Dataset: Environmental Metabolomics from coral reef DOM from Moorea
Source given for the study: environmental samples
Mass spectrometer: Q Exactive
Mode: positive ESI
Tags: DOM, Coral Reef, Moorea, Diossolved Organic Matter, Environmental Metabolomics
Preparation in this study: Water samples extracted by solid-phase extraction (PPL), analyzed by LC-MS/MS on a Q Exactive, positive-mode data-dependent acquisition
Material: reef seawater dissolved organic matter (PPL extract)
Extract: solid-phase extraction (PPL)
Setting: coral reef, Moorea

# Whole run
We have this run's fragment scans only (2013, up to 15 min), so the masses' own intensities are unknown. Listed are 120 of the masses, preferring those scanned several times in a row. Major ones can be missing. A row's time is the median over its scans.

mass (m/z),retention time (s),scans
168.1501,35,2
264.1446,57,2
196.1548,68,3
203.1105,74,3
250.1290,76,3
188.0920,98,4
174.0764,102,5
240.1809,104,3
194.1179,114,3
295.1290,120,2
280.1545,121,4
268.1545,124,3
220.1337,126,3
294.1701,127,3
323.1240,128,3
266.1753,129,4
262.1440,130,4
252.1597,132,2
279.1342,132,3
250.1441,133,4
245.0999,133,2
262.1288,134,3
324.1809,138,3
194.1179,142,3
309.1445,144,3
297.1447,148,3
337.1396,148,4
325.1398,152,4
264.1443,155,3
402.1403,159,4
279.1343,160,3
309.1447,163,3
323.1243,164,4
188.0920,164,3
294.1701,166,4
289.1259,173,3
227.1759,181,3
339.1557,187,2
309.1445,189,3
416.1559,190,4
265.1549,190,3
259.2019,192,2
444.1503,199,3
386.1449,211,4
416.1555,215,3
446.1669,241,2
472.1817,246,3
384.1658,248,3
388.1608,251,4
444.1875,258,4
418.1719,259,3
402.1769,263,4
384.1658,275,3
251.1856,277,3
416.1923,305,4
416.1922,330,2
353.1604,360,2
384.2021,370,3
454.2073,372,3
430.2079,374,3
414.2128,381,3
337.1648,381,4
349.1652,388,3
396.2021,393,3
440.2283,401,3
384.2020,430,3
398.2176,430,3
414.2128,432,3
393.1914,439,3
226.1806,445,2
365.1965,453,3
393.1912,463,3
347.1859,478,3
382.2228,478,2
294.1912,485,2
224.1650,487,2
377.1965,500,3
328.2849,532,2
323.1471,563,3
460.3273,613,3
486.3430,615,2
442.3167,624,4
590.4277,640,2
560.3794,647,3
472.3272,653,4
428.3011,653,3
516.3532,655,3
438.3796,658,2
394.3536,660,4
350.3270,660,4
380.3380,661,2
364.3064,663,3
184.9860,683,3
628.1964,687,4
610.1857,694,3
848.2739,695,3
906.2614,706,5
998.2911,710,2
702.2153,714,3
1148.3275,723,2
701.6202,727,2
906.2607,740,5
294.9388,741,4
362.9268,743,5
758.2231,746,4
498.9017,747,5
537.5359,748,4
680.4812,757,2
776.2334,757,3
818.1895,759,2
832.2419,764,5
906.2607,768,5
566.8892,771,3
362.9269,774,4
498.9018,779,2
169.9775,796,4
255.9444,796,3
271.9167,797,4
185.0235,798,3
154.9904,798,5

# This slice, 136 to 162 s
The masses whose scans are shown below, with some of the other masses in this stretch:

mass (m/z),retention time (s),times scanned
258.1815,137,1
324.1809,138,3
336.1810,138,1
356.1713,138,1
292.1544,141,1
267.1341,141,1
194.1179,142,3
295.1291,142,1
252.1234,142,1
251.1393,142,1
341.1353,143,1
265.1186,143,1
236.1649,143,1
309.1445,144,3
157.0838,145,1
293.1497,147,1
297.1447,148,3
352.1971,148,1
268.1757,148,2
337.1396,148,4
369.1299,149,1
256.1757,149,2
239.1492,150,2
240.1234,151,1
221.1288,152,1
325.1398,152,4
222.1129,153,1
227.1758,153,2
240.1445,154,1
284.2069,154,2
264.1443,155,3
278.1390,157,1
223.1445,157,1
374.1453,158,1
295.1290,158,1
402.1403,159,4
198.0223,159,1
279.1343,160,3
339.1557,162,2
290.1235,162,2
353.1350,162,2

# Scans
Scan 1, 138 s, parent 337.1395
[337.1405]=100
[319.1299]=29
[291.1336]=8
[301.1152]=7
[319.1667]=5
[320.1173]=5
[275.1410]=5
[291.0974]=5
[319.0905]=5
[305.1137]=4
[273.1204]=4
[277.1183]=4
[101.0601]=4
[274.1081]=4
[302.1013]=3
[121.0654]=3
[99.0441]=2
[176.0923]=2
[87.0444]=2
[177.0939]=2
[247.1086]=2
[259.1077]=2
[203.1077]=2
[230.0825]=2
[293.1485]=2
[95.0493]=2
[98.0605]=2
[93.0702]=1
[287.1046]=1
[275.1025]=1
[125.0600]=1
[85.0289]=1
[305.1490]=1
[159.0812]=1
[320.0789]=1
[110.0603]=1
C16H21N2O6+; most likely C16H20N2O6 as [M+H]+. No structure assigned. Confidence 0.76.
Peaks: 85.0289 = C4H5O2+; 87.0444 = C4H7O2+; 93.0702 = C7H9+; 95.0493 = C6H7O+; 98.0605 = C5H8NO+; 99.0441 = C5H7O2+; 101.0601 = C5H9O2+; 110.0603 = C6H8NO+; 121.0654 = C8H9O+; 125.0600 = C7H9O2+; 159.0812 = C11H11O+; 176.0923 = C7H14NO4+; 203.1077 = C13H15O2+; 230.0825 = C13H12NO3+; 247.1086 = C13H15N2O3+ loss of C3H6O3; 259.1077 = C14H15N2O3+ loss of C2H6O3; 273.1204 = C12H19NO6+•; 274.1081 = C15H16NO4+ loss of CH5NO2; 275.1025 = C14H15N2O4+ loss of C2H6O2; 277.1183 = C14H17N2O4+ loss of C2H4O2; 291.0974 = C14H15N2O5+ loss of C2H6O; 291.1336 = C15H19N2O4+ loss of CH2O2; 305.1137 = C15H17N2O5+ loss of CH4O; 319.1299 = C16H19N2O5+ loss of H2O; 337.1405 = C16H21N2O6+ (precursor)

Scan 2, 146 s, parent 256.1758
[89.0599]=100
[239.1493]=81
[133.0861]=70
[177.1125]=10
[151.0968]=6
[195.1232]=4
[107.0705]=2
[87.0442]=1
Best structure, with high confidence: pentaethylene glycol, OCCOCCOCCOCCOCCO (C10H22O6, [M+NH4]+). Confidence 0.91. Class: Organooxygen compounds.
Peaks: 89.0599 = C4H9O2+ (*CCOCCO); 133.0861 = C6H13O3+ (*CCOCCOCCO); 151.0968 = C6H15O4+ (*OCCOCCOCCO); 177.1125 = C8H17O4+ (*CCOCCOCCOCCO); 195.1232 = C8H19O5+ (*OCCOCCOCCOCCO); 239.1493 = C10H23O6+ loss of NH3
Chance of each structure for C10H22O6 [M+NH4]+: pentaethylene glycol, OCCOCCOCCOCCOCCO 0.91; not listed 0.09

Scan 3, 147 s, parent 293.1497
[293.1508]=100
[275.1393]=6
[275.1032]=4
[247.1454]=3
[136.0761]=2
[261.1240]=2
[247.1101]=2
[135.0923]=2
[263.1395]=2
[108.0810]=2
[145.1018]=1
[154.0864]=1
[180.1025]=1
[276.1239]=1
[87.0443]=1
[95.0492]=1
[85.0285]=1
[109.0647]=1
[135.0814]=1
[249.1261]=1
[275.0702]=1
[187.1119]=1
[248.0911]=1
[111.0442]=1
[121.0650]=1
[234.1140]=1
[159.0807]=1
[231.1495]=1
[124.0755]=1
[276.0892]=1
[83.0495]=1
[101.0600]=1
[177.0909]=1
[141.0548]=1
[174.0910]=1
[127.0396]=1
The ion is C15H21N2O4+. Confidence 0.94.
Peaks: 83.0495 = C5H7O+; 85.0285 = C4H5O2+; 87.0443 = C4H7O2+; 95.0492 = C6H7O+; 101.0600 = C5H9O2+; 108.0810 = C7H10N+; 109.0647 = C7H9O+; 111.0442 = C6H7O2+; 121.0650 = C8H9O+; 124.0755 = C7H10NO+; 127.0396 = C6H7O3+; 135.0814 = C9H11O+; 135.0923 = C8H11N2+; 136.0761 = C8H10NO+; 141.0548 = C7H9O3+; 145.1018 = C11H13+; 154.0864 = C8H12NO2+; 159.0807 = C11H11O+; 174.0910 = C11H12NO+; 177.0909 = C11H13O2+; 180.1025 = C10H14NO2+; 187.1119 = C13H15O+; 231.1495 = C14H19N2O+ loss of CH2O3; 247.1454 = C14H19N2O2+ loss of CH2O2; 248.0911 = C13H14NO4+ loss of C2H7N; 261.1240 = C14H17N2O3+ loss of CH4O; 263.1395 = C14H19N2O3+ loss of CH2O; 275.1393 = C15H19N2O3+ loss of H2O; 276.1239 = C15H18NO4+ loss of NH3; 293.1508 = C15H21N2O4+ (precursor)

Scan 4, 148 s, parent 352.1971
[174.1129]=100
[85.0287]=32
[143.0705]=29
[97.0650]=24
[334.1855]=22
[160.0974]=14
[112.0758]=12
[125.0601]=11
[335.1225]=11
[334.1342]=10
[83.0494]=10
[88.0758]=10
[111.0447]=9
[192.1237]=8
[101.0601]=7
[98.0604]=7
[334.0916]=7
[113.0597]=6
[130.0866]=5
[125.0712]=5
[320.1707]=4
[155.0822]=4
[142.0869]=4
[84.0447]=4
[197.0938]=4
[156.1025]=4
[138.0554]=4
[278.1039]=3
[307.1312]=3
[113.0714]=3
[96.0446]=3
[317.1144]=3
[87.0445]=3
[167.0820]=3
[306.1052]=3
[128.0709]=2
Ion formula probably C15H30NO8+. Confidence 0.90.
Peaks: 83.0494 = C5H7O+; 84.0447 = C4H6NO+; 85.0287 = C4H5O2+; 88.0758 = C4H10NO+; 97.0650 = C6H9O+; 98.0604 = C5H8NO+; 101.0601 = C5H9O2+; 111.0447 = C6H7O2+; 112.0758 = C6H10NO+; 113.0597 = C6H9O2+; 125.0601 = C7H9O2+; 130.0866 = C6H12NO2+; 142.0869 = C7H12NO2+; 143.0705 = C7H11O3+; 160.0974 = C7H14NO3+; 174.1129 = C8H16NO3+; 192.1237 = C8H18NO4+; 320.1707 = C14H26NO7+ loss of CH4O; 334.1855 = C15H28NO7+ loss of H2O

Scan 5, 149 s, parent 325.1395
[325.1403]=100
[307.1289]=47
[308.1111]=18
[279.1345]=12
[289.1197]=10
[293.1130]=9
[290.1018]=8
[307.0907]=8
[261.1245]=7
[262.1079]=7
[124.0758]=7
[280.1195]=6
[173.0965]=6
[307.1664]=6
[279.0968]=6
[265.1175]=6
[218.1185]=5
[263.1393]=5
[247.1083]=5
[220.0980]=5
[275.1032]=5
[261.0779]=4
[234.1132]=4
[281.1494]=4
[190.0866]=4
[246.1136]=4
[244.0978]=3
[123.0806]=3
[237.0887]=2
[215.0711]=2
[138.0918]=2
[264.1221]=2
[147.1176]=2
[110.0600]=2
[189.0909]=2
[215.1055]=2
The ion is C15H21N2O6+. Confidence 0.99.
Peaks: 110.0600 = C6H8NO+; 123.0806 = C8H11O+; 124.0758 = C7H10NO+; 138.0918 = C8H12NO+; 147.1176 = C11H15+; 173.0965 = C12H13O+; 189.0909 = C12H13O2+; 190.0866 = C11H12NO2+; 215.0711 = C13H11O3+; 218.1185 = C13H16NO2+; 220.0980 = C12H14NO3+; 234.1132 = C13H16NO3+ loss of C2H5NO3; 244.0978 = C14H14NO3+; 246.1136 = C14H16NO3+ loss of CH5NO3; 247.1083 = C13H15N2O3+ loss of C2H6O3; 261.1245 = C14H17N2O3+ loss of CH2O2 + H2O; 262.1079 = C14H16NO4+ loss of CH5NO2; 263.1393 = C14H19N2O3+ loss of CH2O3; 275.1032 = C14H15N2O4+; 279.0968 = C13H15N2O5+ loss of C2H6O; 279.1345 = C14H19N2O4+ loss of CH2O2; 280.1195 = C14H18NO5+ loss of CH3NO; 281.1494 = C14H21N2O4+ loss of CO2; 289.1197 = C15H17N2O4+ loss of 2 H2O; 290.1018 = C15H16NO5+ loss of H2O + NH3; 293.1130 = C14H17N2O5+ loss of CH4O; 307.1289 = C15H19N2O5+ loss of H2O; 325.1403 = C15H21N2O6+ (precursor)

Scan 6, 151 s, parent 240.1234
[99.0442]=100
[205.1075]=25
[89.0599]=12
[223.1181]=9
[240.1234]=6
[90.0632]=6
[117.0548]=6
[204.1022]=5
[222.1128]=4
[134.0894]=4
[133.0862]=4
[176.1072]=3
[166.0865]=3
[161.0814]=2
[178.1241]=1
Ion formula probably C12H18NO4+. Confidence 0.84.
Peaks: 89.0599 = C4H9O2+; 99.0442 = C5H7O2+; 117.0548 = C5H9O3+; 204.1022 = C12H14NO2+ loss of 2 H2O; 222.1128 = C12H16NO3+ loss of H2O; 240.1234 = C12H18NO4+ (precursor)

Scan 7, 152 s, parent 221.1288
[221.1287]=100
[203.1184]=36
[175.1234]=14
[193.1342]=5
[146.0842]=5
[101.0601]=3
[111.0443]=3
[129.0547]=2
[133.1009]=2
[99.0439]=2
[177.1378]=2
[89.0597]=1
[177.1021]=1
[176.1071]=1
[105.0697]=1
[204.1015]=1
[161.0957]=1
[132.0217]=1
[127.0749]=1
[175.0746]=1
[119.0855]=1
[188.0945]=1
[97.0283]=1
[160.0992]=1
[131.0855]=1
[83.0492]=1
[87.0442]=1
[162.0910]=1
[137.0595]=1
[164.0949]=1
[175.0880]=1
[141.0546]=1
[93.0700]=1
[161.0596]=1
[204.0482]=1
C12H17N2O2+; most likely C12H16N2O2 as [M+H]+. No structure assigned. Confidence 0.74.
Peaks: 99.0439 = C5H7O2+; 101.0601 = C5H9O2+; 111.0443 = C6H7O2+; 133.1009 = C10H13+ loss of C2H4N2O2; 146.0842 = C9H10N2+•; 175.1234 = C11H15N2+ loss of CH2O2; 193.1342 = C11H17N2O+ loss of CO; 203.1184 = C12H15N2O+ loss of H2O; 221.1287 = C12H17N2O2+ (precursor)

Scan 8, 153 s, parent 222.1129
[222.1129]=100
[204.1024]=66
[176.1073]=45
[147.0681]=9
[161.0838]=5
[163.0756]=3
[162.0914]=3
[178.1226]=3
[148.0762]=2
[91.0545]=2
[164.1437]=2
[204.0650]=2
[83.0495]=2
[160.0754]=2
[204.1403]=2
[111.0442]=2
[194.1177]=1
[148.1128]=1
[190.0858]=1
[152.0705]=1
The ion is C12H16NO3+. Confidence 1.00.
Peaks: 147.0681 = C9H9NO+•; 162.0914 = C10H12NO+ loss of C2H4O2; 163.0756 = C10H11O2+ loss of C2H5NO; 176.1073 = C11H14NO+ loss of CH2O2; 204.1024 = C12H14NO2+ loss of H2O; 222.1129 = C12H16NO3+ (precursor)

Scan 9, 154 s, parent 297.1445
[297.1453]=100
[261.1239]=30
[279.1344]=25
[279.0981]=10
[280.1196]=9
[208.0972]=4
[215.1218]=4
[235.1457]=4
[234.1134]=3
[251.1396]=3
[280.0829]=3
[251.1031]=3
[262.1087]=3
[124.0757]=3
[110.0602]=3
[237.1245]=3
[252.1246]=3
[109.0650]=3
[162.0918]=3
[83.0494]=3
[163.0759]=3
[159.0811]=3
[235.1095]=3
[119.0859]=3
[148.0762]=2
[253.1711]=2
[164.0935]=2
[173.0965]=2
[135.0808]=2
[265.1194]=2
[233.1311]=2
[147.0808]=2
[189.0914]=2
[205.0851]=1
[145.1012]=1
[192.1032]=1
The ion is C14H21N2O5+. Confidence 0.97.
Peaks: 83.0494 = C5H7O+; 109.0650 = C7H9O+; 110.0602 = C6H8NO+; 119.0859 = C9H11+; 124.0757 = C7H10NO+; 135.0808 = C9H11O+; 145.1012 = C11H13+; 147.0808 = C10H11O+; 148.0762 = C9H10NO+; 159.0811 = C11H11O+; 162.0918 = C10H12NO+; 163.0759 = C10H11O2+; 173.0965 = C12H13O+; 189.0914 = C12H13O2+; 192.1032 = C11H14NO2+; 208.0972 = C11H14NO3+ loss of C3H7NO2; 234.1134 = C13H16NO3+ loss of CH5NO2; 237.1245 = C12H17N2O3+ loss of C2H4O2; 251.1031 = C12H15N2O4+ loss of C2H6O; 251.1396 = C13H19N2O3+ loss of CH2O2; 261.1239 = C14H17N2O3+ loss of 2 H2O; 262.1087 = C14H16NO4+ loss of H2O + NH3; 265.1194 = C13H17N2O4+ loss of CH4O; 279.1344 = C14H19N2O4+ loss of H2O; 297.1453 = C14H21N2O5+ (precursor)

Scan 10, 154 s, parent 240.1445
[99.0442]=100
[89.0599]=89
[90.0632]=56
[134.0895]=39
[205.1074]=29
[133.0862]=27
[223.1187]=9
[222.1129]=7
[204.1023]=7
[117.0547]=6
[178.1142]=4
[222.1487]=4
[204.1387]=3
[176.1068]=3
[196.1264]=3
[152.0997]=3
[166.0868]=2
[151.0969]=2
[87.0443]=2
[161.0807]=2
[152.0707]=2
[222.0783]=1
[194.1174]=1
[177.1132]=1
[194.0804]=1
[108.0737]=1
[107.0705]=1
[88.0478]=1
C9H22NO6+; most likely C9H18O6 as [M+NH4]+. No structure assigned. Confidence 0.98.
Peaks: 89.0599 = C4H9O2+; 99.0442 = C5H7O2+; 117.0547 = C5H9O3+; 133.0862 = C6H13O3+; 205.1074 = C9H17O5+ loss of H2O + NH3; 223.1187 = C9H19O6+ loss of NH3
Chance of each structure for C9H18O6 [M+NH4]+: 2-[2-[2-(2-hydroxyethoxy)ethoxy]ethoxy]ethyl formate, O=COCCOCCOCCOCCO 0.39; not listed 0.61

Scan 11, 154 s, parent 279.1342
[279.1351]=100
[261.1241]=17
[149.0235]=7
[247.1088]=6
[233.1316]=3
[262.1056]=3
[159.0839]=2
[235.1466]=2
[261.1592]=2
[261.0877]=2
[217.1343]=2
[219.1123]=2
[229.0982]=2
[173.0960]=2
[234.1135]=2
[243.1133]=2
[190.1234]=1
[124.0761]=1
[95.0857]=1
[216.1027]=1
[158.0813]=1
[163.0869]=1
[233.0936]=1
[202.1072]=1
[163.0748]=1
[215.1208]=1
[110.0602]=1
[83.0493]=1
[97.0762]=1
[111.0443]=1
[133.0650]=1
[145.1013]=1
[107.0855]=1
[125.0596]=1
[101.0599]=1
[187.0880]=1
The ion is C14H19N2O4+. Confidence 0.95.
Peaks: 83.0493 = C5H7O+; 95.0857 = C7H11+; 97.0762 = C5H9N2+; 110.0602 = C6H8NO+; 111.0443 = C6H7O2+; 124.0761 = C7H10NO+; 133.0650 = C9H9O+; 145.1013 = C11H13+; 149.0235 = C8H5O3+; 158.0813 = C7H12NO3+; 163.0748 = C10H11O2+; 163.0869 = C9H11N2O+; 173.0960 = C12H13O+; 190.1234 = C12H16NO+ loss of C2H3NO3; 202.1072 = C9H16NO4+ loss of C5H3N; 216.1027 = C13H14NO2+ loss of CH5NO2; 217.1343 = C13H17N2O+ loss of CH2O3; 219.1123 = C12H15N2O2+ loss of C2H4O2; 229.0982 = C13H13N2O2+; 234.1135 = C13H16NO3+ loss of CH3NO; 243.1133 = C14H15N2O2+ loss of 2 H2O; 247.1088 = C13H15N2O3+ loss of CH4O; 261.1241 = C14H17N2O3+ loss of H2O; 279.1351 = C14H19N2O4+ (precursor)

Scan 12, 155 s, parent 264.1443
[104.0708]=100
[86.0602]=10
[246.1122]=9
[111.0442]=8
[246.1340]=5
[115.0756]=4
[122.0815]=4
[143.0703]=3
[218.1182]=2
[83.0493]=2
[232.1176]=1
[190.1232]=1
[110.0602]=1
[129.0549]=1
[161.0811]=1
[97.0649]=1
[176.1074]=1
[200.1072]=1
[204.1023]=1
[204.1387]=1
C11H22NO6+; most likely C11H21NO6 as [M+H]+. No structure assigned. Confidence 0.91.
Peaks: 86.0602 = C4H8NO+; 104.0708 = C4H10NO2+; 111.0442 = C6H7O2+; 115.0756 = C6H11O2+; 122.0815 = C4H12NO3+; 246.1340 = C11H20NO5+ loss of H2O

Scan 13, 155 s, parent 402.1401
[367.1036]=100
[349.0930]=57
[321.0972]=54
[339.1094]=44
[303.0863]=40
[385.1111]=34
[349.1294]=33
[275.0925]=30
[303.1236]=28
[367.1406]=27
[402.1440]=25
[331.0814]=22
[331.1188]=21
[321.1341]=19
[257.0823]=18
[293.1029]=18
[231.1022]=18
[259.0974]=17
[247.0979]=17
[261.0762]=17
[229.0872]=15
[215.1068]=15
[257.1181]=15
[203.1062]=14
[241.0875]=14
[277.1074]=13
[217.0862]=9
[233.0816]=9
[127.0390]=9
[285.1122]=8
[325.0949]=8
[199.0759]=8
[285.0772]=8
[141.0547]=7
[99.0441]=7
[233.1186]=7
C17H24NO10+; most likely C17H20O10 as [M+NH4]+. No structure assigned. Confidence 0.97.
Peaks: 99.0441 = C5H7O2+; 127.0390 = C6H7O3+; 141.0547 = C7H9O3+; 199.0759 = C13H11O2+; 203.1062 = C13H15O2+; 215.1068 = C14H15O2+; 217.0862 = C13H13O3+; 229.0872 = C14H13O3+; 231.1022 = C14H15O3+; 233.0816 = C13H13O4+; 247.0979 = C14H15O4+; 257.1181 = C16H17O3+; 259.0974 = C15H15O4+; 261.0762 = C14H13O5+; 275.0925 = C15H15O5+; 277.1074 = C15H17O5+; 285.0772 = C16H13O5+; 293.1029 = C15H17O6+; 303.0863 = C16H15O6+; 321.0972 = C16H17O7+; 331.0814 = C17H15O7+; 349.0930 = C17H17O8+ loss of 2 H2O + NH3; 367.1036 = C17H19O9+ loss of H2O + NH3; 402.1440 = C17H24NO10+ (precursor)

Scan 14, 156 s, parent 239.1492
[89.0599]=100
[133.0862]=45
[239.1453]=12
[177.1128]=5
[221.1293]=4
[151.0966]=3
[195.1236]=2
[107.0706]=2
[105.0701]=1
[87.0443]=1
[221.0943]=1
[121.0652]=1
Appears at about the same time as scan 2, and the two masses fit one molecule, C10H22O6, as [M+NH4]+ there and [M+H]+ here. So this ion is probably C10H23O6+.
Peaks: 89.0599 = C4H9O2+; 133.0862 = C6H13O3+; 177.1128 = C8H17O4+ loss of C2H6O2

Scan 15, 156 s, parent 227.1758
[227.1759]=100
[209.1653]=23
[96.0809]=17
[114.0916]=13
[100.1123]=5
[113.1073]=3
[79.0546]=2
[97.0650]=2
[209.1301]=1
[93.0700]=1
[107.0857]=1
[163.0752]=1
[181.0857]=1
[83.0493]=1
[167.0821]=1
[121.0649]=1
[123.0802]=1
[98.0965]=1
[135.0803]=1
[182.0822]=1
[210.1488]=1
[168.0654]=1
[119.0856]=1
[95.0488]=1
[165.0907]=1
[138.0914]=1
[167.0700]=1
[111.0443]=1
The ion is C12H23N2O2+. Confidence 0.99.
Peaks: 79.0546 = C6H7+; 83.0493 = C5H7O+; 93.0700 = C7H9+; 96.0809 = C6H10N+; 97.0650 = C6H9O+; 100.1123 = C6H14N+; 107.0857 = C8H11+; 113.1073 = C6H13N2+; 114.0916 = C6H12NO+; 209.1653 = C12H21N2O+ loss of H2O; 227.1759 = C12H23N2O2+ (precursor)

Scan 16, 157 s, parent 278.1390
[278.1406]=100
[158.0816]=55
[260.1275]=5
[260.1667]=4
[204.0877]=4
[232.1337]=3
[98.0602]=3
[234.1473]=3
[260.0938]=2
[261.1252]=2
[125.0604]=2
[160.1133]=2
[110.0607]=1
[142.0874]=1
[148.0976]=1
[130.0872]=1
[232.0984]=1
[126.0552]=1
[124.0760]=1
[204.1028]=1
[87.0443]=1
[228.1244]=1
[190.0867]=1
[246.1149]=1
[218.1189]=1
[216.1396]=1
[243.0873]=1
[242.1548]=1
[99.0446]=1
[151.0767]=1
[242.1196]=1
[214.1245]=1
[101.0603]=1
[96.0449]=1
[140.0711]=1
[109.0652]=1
The ion is C15H20NO4+. Confidence 1.00.
Peaks: 98.0602 = C5H8NO+; 158.0816 = C7H12NO3+; 232.1337 = C14H18NO2+ loss of CH2O2; 260.1275 = C15H18NO3+ loss of H2O; 278.1406 = C15H20NO4+ (precursor)

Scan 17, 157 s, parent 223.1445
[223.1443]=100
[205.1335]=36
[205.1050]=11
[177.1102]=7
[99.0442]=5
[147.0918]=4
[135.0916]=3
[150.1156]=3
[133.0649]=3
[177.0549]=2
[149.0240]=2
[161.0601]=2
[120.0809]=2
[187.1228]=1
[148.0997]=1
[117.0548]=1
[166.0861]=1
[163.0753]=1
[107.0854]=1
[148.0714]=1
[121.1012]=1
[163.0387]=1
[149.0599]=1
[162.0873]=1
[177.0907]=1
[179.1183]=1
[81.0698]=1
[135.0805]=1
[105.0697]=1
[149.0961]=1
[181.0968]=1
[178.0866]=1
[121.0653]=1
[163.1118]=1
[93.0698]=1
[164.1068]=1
The ion is C12H19N2O2+. Confidence 0.91.
Peaks: 99.0442 = C5H7O2+; 120.0809 = C8H10N+; 133.0649 = C9H9O+ loss of C3H10N2O; 135.0916 = C8H11N2+ loss of C4H8O2; 147.0918 = C9H11N2+ loss of C3H8O2; 205.1335 = C12H17N2O+ loss of H2O; 223.1443 = C12H19N2O2+ (precursor)

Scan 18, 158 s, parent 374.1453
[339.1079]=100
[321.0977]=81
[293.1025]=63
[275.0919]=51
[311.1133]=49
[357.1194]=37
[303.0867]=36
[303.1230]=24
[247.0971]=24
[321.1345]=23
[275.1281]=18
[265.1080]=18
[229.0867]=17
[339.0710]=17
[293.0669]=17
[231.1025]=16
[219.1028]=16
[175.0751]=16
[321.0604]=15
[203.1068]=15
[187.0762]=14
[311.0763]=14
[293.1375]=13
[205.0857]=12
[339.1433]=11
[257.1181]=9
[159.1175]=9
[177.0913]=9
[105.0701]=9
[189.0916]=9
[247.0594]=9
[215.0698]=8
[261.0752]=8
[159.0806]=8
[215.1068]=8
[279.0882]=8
C16H24NO9+; most likely C16H20O9 as [M+NH4]+. No structure assigned. Confidence 0.96.
Peaks: 105.0701 = C8H9+; 159.0806 = C11H11O+; 159.1175 = C12H15+; 175.0751 = C11H11O2+; 177.0913 = C11H13O2+; 187.0762 = C12H11O2+; 189.0916 = C12H13O2+; 203.1068 = C13H15O2+; 205.0857 = C12H13O3+; 215.0698 = C13H11O3+; 215.1068 = C14H15O2+; 219.1028 = C13H15O3+; 229.0867 = C14H13O3+; 231.1025 = C14H15O3+; 247.0971 = C14H15O4+; 261.0752 = C14H13O5+; 265.1080 = C14H17O5+; 275.0919 = C15H15O5+; 293.0669 = C14H13O7+; 293.1025 = C15H17O6+; 303.0867 = C16H15O6+; 311.0763 = C14H15O8+; 311.1133 = C15H19O7+ loss of CH5NO2; 321.0977 = C16H17O7+ loss of 2 H2O + NH3; 339.1079 = C16H19O8+ loss of H2O + NH3; 357.1194 = C16H21O9+ loss of NH3

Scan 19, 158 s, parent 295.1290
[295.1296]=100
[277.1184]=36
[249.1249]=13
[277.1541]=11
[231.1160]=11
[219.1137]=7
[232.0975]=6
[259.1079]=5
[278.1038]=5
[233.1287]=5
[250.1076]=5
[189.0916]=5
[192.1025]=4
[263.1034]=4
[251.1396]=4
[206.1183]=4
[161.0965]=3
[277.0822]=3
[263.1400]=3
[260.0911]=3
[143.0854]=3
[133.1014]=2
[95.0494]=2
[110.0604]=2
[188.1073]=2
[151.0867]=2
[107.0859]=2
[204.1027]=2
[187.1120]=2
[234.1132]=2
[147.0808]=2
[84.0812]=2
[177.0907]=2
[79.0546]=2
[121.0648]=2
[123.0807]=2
The ion is C14H19N2O5+. Confidence 1.00.
Peaks: 79.0546 = C6H7+; 84.0812 = C5H10N+; 95.0494 = C6H7O+; 107.0859 = C8H11+; 110.0604 = C6H8NO+; 121.0648 = C8H9O+; 123.0807 = C8H11O+; 133.1014 = C10H13+; 143.0854 = C11H11+; 147.0808 = C10H11O+; 151.0867 = C8H11N2O+; 161.0965 = C11H13O+; 177.0907 = C11H13O2+; 187.1120 = C13H15O+; 188.1073 = C12H14NO+; 189.0916 = C12H13O2+; 192.1025 = C11H14NO2+; 204.1027 = C12H14NO2+ loss of C2H5NO3; 206.1183 = C12H16NO2+ loss of C2H3NO3; 219.1137 = C12H15N2O2+ loss of C2H4O3; 232.0975 = C13H14NO3+ loss of CH5NO2; 233.1287 = C13H17N2O2+ loss of CH2O3; 234.1132 = C13H16NO3+ loss of CH3NO2; 250.1076 = C13H16NO4+ loss of CH3NO; 251.1396 = C13H19N2O3+ loss of CO2; 259.1079 = C14H15N2O3+ loss of 2 H2O; 260.0911 = C14H14NO4+ loss of H2O + NH3; 263.1034 = C13H15N2O4+ loss of CH4O; 277.1184 = C14H17N2O4+ loss of H2O; 278.1038 = C14H16NO5+ loss of NH3; 295.1296 = C14H19N2O5+ (precursor)

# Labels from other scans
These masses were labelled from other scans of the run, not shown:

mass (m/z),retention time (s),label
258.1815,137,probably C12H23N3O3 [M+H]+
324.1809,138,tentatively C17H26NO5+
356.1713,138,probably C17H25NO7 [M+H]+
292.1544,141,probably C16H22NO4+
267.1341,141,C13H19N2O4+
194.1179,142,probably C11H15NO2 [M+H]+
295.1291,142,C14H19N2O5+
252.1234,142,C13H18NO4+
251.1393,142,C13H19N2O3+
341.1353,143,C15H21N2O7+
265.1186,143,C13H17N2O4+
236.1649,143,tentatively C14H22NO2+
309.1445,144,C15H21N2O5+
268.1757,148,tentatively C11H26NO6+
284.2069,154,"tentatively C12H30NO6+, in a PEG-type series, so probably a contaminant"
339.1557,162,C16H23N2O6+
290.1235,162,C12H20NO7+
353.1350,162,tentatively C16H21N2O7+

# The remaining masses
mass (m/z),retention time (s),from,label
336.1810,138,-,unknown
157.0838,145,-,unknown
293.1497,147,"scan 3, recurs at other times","C15H21N2O4+ (perhaps background, or a peak's tail)"
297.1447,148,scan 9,C14H21N2O5+
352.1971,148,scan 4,tentatively C15H30NO8+
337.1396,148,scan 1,probably C16H20N2O6 [M+H]+
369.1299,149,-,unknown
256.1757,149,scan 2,"pentaethylene glycol, C10H22O6 [M+NH4]+, usually a lab contaminant"
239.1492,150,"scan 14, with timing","probably [M+H]+ of the molecule that gives 256.1757 (pentaethylene glycol), usually a lab contaminant"
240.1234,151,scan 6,tentatively C12H18NO4+
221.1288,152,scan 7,probably C12H16N2O2 [M+H]+
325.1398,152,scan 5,C15H21N2O6+
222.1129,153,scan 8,C12H16NO3+
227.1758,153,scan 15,C12H23N2O2+
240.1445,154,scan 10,probably C9H18O6 [M+NH4]+
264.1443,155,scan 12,probably C11H21NO6 [M+H]+
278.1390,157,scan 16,C15H20NO4+
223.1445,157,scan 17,C12H19N2O2+
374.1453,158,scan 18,probably C16H20O9 [M+NH4]+
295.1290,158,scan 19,C14H19N2O5+
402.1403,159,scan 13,probably C17H20O10 [M+NH4]+
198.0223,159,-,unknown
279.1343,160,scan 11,C14H19N2O4+

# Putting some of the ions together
- At 149 s, 2 masses probably come from one molecule, pentaethylene glycol (C10H22O6), usually a lab contaminant: 256.1757 [M+NH4]+ and 239.1492 [M+H]+.